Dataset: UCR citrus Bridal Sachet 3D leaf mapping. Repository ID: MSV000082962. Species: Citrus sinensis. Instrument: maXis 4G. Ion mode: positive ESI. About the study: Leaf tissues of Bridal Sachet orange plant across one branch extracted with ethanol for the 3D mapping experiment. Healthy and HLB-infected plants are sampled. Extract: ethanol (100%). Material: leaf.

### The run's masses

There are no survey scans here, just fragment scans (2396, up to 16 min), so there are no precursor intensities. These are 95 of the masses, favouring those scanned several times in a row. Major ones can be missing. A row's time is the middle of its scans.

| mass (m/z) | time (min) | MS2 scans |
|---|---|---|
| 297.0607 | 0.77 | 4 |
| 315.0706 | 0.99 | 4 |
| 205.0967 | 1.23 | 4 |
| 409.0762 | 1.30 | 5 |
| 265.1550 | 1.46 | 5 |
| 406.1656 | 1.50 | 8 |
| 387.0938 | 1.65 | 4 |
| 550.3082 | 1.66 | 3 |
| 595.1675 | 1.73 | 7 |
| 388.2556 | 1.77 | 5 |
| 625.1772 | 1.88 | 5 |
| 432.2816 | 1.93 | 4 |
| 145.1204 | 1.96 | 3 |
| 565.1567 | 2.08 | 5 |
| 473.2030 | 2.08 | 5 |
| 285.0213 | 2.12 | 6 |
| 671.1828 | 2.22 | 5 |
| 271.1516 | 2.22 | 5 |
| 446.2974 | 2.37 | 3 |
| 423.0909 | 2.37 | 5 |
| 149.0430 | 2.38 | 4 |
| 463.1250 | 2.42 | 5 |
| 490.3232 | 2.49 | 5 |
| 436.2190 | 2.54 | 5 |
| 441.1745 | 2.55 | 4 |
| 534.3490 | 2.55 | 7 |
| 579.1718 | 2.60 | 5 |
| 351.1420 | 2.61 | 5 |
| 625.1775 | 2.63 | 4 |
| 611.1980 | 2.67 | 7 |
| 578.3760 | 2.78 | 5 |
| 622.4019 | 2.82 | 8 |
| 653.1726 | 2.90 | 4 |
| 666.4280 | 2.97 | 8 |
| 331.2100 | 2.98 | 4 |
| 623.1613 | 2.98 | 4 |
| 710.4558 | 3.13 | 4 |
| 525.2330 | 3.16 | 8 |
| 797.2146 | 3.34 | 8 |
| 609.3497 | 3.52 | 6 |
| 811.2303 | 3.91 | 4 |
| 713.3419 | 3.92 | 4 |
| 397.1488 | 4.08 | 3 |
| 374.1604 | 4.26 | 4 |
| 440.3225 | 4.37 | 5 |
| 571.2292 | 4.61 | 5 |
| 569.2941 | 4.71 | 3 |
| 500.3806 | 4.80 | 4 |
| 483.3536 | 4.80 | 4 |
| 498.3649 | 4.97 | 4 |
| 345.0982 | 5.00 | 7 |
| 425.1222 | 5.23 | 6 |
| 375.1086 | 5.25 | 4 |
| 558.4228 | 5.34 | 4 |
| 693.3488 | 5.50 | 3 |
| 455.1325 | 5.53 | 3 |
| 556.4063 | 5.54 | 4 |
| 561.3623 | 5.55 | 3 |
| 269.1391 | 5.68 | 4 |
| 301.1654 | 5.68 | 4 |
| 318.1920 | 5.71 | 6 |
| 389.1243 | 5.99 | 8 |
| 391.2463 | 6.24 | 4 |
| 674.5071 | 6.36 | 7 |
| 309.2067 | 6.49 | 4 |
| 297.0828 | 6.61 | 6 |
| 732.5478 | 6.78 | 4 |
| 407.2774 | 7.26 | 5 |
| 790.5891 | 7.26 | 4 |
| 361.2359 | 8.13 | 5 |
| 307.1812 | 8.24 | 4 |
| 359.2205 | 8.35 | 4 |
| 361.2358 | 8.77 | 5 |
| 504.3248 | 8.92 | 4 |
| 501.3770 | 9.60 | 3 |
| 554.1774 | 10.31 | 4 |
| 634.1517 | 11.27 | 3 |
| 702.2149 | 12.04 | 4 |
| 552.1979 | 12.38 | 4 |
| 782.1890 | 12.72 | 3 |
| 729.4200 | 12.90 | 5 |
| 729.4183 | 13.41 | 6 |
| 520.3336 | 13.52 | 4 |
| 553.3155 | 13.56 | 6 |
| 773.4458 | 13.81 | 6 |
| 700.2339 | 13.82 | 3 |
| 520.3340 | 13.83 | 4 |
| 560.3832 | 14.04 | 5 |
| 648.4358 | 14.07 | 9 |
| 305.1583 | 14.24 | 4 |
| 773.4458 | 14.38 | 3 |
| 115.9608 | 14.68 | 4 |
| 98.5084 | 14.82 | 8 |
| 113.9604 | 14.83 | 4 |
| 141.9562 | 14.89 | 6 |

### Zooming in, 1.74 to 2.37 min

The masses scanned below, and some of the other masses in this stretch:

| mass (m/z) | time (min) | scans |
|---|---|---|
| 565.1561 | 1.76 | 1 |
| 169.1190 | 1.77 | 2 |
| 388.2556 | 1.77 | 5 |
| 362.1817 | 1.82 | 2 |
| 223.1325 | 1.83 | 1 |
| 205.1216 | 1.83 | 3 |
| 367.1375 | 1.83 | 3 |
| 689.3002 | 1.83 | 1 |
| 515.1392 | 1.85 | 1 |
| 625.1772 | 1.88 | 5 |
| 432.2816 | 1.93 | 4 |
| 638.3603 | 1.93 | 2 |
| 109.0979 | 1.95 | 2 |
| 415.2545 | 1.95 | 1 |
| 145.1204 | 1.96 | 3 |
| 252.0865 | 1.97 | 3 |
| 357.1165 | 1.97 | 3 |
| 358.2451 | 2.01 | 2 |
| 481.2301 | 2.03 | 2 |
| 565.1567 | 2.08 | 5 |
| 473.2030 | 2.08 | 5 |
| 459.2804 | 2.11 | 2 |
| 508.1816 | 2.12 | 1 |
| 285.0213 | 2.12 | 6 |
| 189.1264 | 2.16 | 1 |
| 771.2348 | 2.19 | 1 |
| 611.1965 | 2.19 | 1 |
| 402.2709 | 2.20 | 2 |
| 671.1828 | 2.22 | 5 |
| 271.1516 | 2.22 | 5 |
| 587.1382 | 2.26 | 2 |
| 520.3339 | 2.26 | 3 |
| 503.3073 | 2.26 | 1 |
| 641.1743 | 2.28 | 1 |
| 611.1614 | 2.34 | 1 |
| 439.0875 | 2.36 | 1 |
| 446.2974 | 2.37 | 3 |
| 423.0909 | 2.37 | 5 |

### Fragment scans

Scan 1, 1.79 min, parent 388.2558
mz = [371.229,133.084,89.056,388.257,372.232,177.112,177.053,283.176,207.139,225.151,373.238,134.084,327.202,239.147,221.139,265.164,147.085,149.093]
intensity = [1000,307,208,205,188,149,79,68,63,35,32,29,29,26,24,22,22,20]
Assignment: [M+NH4]+ of C16H34O9; a weak lead is Octaethylene glycol, OCCOCCOCCOCCOCCOCCOCCOCCO or something close to it. Estimated probability 0.68. Likely class: Organooxygen compounds.
Annotated peaks:
  388.257 C16H38NO9+ (precursor)
  371.229 C16H35O9+ (loss of NH3)
  207.139 C13H19O2+
  177.112 C8H17O4+
  177.053 C10H9O3+
  133.084 C6H13O3+
Ranked candidates for C16H34O9 [M+NH4]+:
  Octaethylene glycol, OCCOCCOCCOCCOCCOCCOCCOCCO (0.43)
  something else (0.57)

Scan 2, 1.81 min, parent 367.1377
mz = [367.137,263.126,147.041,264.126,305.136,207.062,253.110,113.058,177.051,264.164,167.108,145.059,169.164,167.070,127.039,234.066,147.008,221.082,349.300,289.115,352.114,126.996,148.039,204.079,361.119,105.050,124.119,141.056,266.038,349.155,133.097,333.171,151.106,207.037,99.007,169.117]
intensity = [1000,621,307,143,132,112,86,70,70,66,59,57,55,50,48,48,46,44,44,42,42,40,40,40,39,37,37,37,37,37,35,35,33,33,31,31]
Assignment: Tentative composition C16H24NaO8+. A better scan would help confirm this. Estimated probability 0.71.
Annotated peaks:
  367.137 C16H24NaO8+ (precursor)
  305.136 C15H22NaO5+ (loss of CH2O3)
  221.082 C12H13O4+
  207.062 C9H12NaO4+ (loss of C7H12O4)
  177.051 C8H10NaO3+ (loss of C8H14O5)
  167.108 C10H15O2+
  167.070 C9H11O3+
  147.041 C7H8NaO2+
  127.039 C6H7O3+
  99.007 C4H3O3+

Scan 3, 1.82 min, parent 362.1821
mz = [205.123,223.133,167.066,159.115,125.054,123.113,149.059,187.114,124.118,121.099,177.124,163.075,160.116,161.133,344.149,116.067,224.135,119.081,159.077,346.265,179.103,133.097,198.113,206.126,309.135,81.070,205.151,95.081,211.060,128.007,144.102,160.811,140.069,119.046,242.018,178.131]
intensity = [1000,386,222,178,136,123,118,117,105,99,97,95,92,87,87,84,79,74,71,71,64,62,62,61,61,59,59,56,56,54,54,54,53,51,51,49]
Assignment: Tentative composition C16H28NO8+. Another ion of the same compound would help confirm this. Estimated probability 0.60.
Annotated peaks:
  309.135 C16H21O6+ (loss of 2 H2O + NH3)
  223.133 C13H19O3+ (loss of C3H9NO5)
  205.123 C13H17O2+
  198.113 C10H16NO3+ (loss of C6H12O5)
  163.075 C10H11O2+
  161.133 C12H17+
  159.115 C12H15+
  149.059 C9H9O2+
  121.099 C9H13+
  81.070 C6H9+

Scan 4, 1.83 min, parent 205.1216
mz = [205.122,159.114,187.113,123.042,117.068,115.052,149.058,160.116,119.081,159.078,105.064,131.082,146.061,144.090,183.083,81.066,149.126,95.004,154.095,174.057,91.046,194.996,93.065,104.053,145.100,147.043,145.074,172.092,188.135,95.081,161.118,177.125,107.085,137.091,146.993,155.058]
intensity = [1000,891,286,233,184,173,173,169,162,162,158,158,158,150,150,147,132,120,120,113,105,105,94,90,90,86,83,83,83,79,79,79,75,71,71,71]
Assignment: Tentative composition C13H17O2+.

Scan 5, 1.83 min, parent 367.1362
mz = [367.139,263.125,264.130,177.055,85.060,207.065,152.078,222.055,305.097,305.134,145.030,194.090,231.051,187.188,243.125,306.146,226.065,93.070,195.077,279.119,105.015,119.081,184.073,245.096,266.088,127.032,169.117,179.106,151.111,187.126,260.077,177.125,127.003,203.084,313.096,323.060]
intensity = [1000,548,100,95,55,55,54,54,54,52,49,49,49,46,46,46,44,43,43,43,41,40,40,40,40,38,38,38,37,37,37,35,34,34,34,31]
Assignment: Fragments with one fitting formula: 127.003 C5H3O4+, 93.070 C7H9+.

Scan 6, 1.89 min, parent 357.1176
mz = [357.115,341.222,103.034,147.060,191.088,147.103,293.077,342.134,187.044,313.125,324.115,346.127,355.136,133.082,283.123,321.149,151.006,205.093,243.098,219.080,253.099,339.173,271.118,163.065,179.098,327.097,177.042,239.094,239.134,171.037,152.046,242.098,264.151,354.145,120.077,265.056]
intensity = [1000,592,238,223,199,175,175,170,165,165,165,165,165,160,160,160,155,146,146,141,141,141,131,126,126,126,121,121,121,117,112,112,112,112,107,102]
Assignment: Tentative composition C14H22NaO9+. Another ion of the same compound would help confirm this. Much of the strong signal is not assigned to this ion.

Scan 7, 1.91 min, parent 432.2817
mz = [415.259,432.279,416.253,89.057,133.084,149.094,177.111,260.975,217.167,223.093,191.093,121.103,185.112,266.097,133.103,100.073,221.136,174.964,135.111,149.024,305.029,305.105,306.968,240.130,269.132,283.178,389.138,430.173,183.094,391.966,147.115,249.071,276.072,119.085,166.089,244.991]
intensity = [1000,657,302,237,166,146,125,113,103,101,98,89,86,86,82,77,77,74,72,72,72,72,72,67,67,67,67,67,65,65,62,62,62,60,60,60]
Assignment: Tentative composition C18H42NO10+. A better scan would help confirm this.

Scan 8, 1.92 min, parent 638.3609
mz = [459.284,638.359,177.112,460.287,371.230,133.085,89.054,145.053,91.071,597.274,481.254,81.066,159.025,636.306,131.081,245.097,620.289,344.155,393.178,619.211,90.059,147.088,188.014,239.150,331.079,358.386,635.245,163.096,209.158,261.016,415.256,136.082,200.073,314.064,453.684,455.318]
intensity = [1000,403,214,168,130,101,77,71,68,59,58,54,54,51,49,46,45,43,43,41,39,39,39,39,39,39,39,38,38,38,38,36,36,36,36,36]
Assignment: The ion is C26H56NO16+. Estimated probability 0.95. Likely class: Organooxygen compounds. A better scan would help confirm this.
Annotated peaks:
  638.359 C26H56NO16+ (precursor)
  344.155 C12H26NO10+
  245.097 C18H13O+
  177.112 C8H17O4+
  133.085 C6H13O3+

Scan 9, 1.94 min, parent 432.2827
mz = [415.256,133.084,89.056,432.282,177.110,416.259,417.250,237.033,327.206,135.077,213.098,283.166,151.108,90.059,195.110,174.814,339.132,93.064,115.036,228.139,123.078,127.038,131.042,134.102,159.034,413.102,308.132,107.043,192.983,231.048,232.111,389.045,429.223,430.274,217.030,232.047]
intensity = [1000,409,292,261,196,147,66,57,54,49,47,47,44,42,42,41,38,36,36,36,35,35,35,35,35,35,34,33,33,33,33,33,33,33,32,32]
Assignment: [M+NH4]+ of C18H38O10, probably Nonaethylene glycol, OCCOCCOCCOCCOCCOCCOCCOCCOCCO. A better scan would help confirm this. Estimated probability 0.81.
Annotated peaks:
  432.282 C18H42NO10+ (precursor)
  415.256 C18H39O10+ (loss of NH3)
  213.098 C7H17O7+
  177.110 C8H17O4+ from *CCOCCOCCOCCO
Ranked candidates for C18H38O10 [M+NH4]+:
  Nonaethylene glycol, OCCOCCOCCOCCOCCOCCOCCOCCOCCO (0.81)
  something else (0.19)

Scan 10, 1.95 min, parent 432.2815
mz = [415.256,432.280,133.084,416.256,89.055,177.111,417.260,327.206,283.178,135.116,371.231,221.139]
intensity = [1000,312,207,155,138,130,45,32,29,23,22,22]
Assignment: Tentative composition C18H42NO10+. Another ion of the same compound would help confirm this. Estimated probability 0.87.
Annotated peaks:
  432.280 C18H42NO10+ (precursor)
  415.256 C18H39O10+ (loss of NH3)
  177.111 C8H17O4+

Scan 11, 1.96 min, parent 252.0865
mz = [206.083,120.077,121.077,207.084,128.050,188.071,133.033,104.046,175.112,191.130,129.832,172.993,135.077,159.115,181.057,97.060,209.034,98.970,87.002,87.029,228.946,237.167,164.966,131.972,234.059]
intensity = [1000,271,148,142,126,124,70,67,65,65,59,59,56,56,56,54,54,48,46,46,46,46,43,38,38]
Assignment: The ion is C12H14NO5+. A better scan would help confirm this.

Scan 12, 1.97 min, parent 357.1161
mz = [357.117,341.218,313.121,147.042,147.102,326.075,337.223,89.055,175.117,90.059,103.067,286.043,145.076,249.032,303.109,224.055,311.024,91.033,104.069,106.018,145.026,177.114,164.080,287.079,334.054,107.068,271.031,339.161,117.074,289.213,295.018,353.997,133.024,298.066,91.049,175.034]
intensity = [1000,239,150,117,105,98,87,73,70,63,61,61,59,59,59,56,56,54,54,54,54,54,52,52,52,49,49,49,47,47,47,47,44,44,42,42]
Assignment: Neutral losses: CH5N to 326.075. Fragments with one fitting formula: 104.069 C4H10NO2+.

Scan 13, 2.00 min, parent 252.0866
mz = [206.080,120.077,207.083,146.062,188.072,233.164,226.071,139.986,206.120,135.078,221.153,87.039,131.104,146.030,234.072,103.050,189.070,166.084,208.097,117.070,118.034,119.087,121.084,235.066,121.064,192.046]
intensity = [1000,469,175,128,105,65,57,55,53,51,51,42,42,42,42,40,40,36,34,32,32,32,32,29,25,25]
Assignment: [M+H]+ of C12H13NO5; best candidate, uncertain: n-carboxyacetyl-d-phenylalanine, O=C(O)CC(=O)NC(Cc1ccccc1)C(=O)O. Estimated probability 0.51. Likely class: Carboxylic acids and derivatives. A better scan would help confirm this.
Annotated peaks:
  226.071 C10H12NO5+ (loss of C2H2)
  206.080 C11H12NO3+ (loss of CH2O2)
  188.072 C11H10NO2+ (loss of CH2O2 + H2O)
Ranked candidates for C12H13NO5 [M+H]+:
  n-carboxyacetyl-d-phenylalanine, O=C(O)CC(=O)NC(Cc1ccccc1)C(=O)O (0.51)
  something else (0.49)

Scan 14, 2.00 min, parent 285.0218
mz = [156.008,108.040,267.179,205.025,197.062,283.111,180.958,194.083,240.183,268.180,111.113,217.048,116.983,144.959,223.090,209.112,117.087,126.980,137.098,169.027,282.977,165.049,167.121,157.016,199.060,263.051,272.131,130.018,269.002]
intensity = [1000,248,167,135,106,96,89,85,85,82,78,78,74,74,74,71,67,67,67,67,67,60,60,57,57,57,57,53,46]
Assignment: [M+H]+ of C10H9ClN4O2S; best candidate, uncertain: Sulfaclozine, Nc1ccc(S(=O)(=O)Nc2cncc(Cl)n2)cc1. Estimated probability 0.58. Likely class: Benzene and substituted derivatives.
Annotated peaks:
  205.025 C9H6ClN4+ (loss of CH4O2S)
  199.060 C10H7N4O+
  169.027 C6H6ClN4+ (loss of C4H4O2S)
  165.049 C8H9N2S+ (loss of C2HClN2O2)
Ranked candidates for C10H9ClN4O2S [M+H]+:
  Sulfaclozine, Nc1ccc(S(=O)(=O)Nc2cncc(Cl)n2)cc1 (0.58)
  Sulfachloropyridazine, Nc1ccc(S(=O)(=O)Nc2ccc(Cl)nn2)cc1 (0.27)
  something else (0.15)

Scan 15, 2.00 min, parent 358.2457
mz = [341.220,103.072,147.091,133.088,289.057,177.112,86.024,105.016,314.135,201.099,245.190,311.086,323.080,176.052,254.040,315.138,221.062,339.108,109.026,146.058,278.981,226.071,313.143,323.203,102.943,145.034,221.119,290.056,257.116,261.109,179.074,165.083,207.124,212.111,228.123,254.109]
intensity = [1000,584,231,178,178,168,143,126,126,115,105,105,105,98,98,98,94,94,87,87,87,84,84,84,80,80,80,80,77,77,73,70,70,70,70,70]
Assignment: The ion is C15H36NO8+. A better scan would help confirm this.

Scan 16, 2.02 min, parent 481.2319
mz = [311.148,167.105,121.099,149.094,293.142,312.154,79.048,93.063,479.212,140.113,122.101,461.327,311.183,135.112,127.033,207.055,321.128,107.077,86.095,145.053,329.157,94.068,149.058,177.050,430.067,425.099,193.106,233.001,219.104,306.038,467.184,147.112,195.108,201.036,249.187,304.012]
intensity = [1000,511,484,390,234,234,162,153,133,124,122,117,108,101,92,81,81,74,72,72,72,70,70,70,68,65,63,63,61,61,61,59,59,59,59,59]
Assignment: Tentative composition C21H37O12+. A better scan would help confirm this. Much of the strong signal is not assigned to this ion.

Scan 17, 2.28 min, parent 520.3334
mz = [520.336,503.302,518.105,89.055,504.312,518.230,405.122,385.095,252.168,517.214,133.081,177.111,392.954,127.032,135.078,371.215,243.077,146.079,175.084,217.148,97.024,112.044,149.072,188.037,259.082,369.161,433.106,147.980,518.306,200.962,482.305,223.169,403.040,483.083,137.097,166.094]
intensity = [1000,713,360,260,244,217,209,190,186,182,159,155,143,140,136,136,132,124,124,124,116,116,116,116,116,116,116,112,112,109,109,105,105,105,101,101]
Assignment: Tentative composition C22H50NO12+. A better scan would help confirm this.

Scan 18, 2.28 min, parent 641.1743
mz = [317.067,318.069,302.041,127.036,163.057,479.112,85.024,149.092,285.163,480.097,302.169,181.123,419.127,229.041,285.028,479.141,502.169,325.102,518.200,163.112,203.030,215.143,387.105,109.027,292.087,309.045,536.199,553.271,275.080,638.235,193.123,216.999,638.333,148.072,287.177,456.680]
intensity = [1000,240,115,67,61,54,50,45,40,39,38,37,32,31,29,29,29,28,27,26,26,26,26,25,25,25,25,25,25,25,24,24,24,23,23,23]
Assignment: Ion C28H33O17+, likely [M+H]+ of C28H32O17; structure open. Estimated probability 0.84. Likely class: Flavonoids.
Annotated peaks:
  479.112 C22H23O12+ (loss of C6H10O5)
  317.067 C16H13O7+
  285.163 C22H21+
Ranked candidates for C28H32O17 [M+H]+:
  Isorhamnetin 3-gentiobioside, COc1cc(-c2oc3cc(O)cc(O)c3c(=O)c2OC2OC(COC3OC(CO)C(O)C(O)C3O)C(O)C(O)C2O)ccc1O (0.13)
  COc1cc(-c2oc3cc(O)cc(O)c3c(=O)c2OC2OC(CO)C(O)C(O)C2OC2OC(C(O)CO)C(O)C2O)ccc1O (0.04)
  something else (0.83)

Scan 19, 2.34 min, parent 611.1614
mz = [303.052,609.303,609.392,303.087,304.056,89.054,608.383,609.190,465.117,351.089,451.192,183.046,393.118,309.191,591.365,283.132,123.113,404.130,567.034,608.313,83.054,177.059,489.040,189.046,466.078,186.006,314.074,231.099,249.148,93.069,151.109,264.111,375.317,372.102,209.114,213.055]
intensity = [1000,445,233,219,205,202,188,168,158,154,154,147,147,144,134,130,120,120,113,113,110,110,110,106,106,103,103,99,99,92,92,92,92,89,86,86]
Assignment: Tentative composition C27H31O16+.

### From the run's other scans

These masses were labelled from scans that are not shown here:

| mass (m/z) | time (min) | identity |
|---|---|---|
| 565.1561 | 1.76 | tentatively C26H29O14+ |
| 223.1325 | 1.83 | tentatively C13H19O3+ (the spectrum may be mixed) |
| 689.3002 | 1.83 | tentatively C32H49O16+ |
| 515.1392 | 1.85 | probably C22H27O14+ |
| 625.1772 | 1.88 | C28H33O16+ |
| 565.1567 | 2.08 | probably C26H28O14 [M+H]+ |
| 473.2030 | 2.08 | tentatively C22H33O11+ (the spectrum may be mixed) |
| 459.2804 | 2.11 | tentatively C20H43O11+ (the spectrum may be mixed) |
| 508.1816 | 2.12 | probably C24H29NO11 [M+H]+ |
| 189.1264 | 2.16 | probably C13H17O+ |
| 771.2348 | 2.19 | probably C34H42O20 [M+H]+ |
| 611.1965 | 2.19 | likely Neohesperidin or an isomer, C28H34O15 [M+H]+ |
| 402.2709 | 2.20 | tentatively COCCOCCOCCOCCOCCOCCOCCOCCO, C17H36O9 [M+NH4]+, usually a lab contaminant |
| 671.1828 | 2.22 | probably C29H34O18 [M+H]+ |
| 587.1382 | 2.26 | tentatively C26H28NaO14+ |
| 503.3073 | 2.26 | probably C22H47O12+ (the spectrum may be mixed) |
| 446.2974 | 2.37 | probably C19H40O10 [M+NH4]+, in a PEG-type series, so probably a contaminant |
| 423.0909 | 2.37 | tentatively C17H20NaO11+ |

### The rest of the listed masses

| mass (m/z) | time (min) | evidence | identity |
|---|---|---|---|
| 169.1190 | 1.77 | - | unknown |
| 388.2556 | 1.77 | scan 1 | tentatively Octaethylene glycol or an isomer, C16H34O9 [M+NH4]+, usually a lab contaminant |
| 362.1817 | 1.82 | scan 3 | tentatively C16H28NO8+ |
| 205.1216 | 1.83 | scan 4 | tentatively C13H17O2+ |
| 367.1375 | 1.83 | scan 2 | tentatively C16H24NaO8+ |
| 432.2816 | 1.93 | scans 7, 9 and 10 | likely Nonaethylene glycol, C18H38O10 [M+NH4]+, usually a lab contaminant |
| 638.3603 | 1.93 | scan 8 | probably C26H56NO16+ |
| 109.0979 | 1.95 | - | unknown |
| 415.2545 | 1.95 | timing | probably [M+H]+ of the molecule that gives 432.2816 (likely Nonaethylene glycol), usually a lab contaminant |
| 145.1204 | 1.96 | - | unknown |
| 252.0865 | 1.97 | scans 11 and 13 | tentatively n-carboxyacetyl-d-phenylalanine, C12H13NO5 [M+H]+ |
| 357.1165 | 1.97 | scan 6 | tentatively C14H22NaO9+ (the spectrum may be mixed) |
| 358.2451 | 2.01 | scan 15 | probably C15H36NO8+, in a PEG-type series, so probably a contaminant |
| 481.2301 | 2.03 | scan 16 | tentatively C21H37O12+ (the spectrum may be mixed) |
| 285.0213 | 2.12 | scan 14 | tentatively Sulfaclozine, C10H9ClN4O2S [M+H]+, often an added standard |
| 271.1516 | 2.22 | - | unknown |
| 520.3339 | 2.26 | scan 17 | tentatively C22H50NO12+, in a PEG-type series, so probably a contaminant |
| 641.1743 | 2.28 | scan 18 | probably C28H32O17 [M+H]+ |
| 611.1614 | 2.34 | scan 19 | tentatively C27H31O16+ |
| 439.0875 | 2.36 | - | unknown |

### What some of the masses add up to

- At 1.93 min, 2 masses probably come from one molecule, likely Nonaethylene glycol (C18H38O10), usually a lab contaminant: 432.2816 [M+NH4]+ and 415.2545 [M+H]+.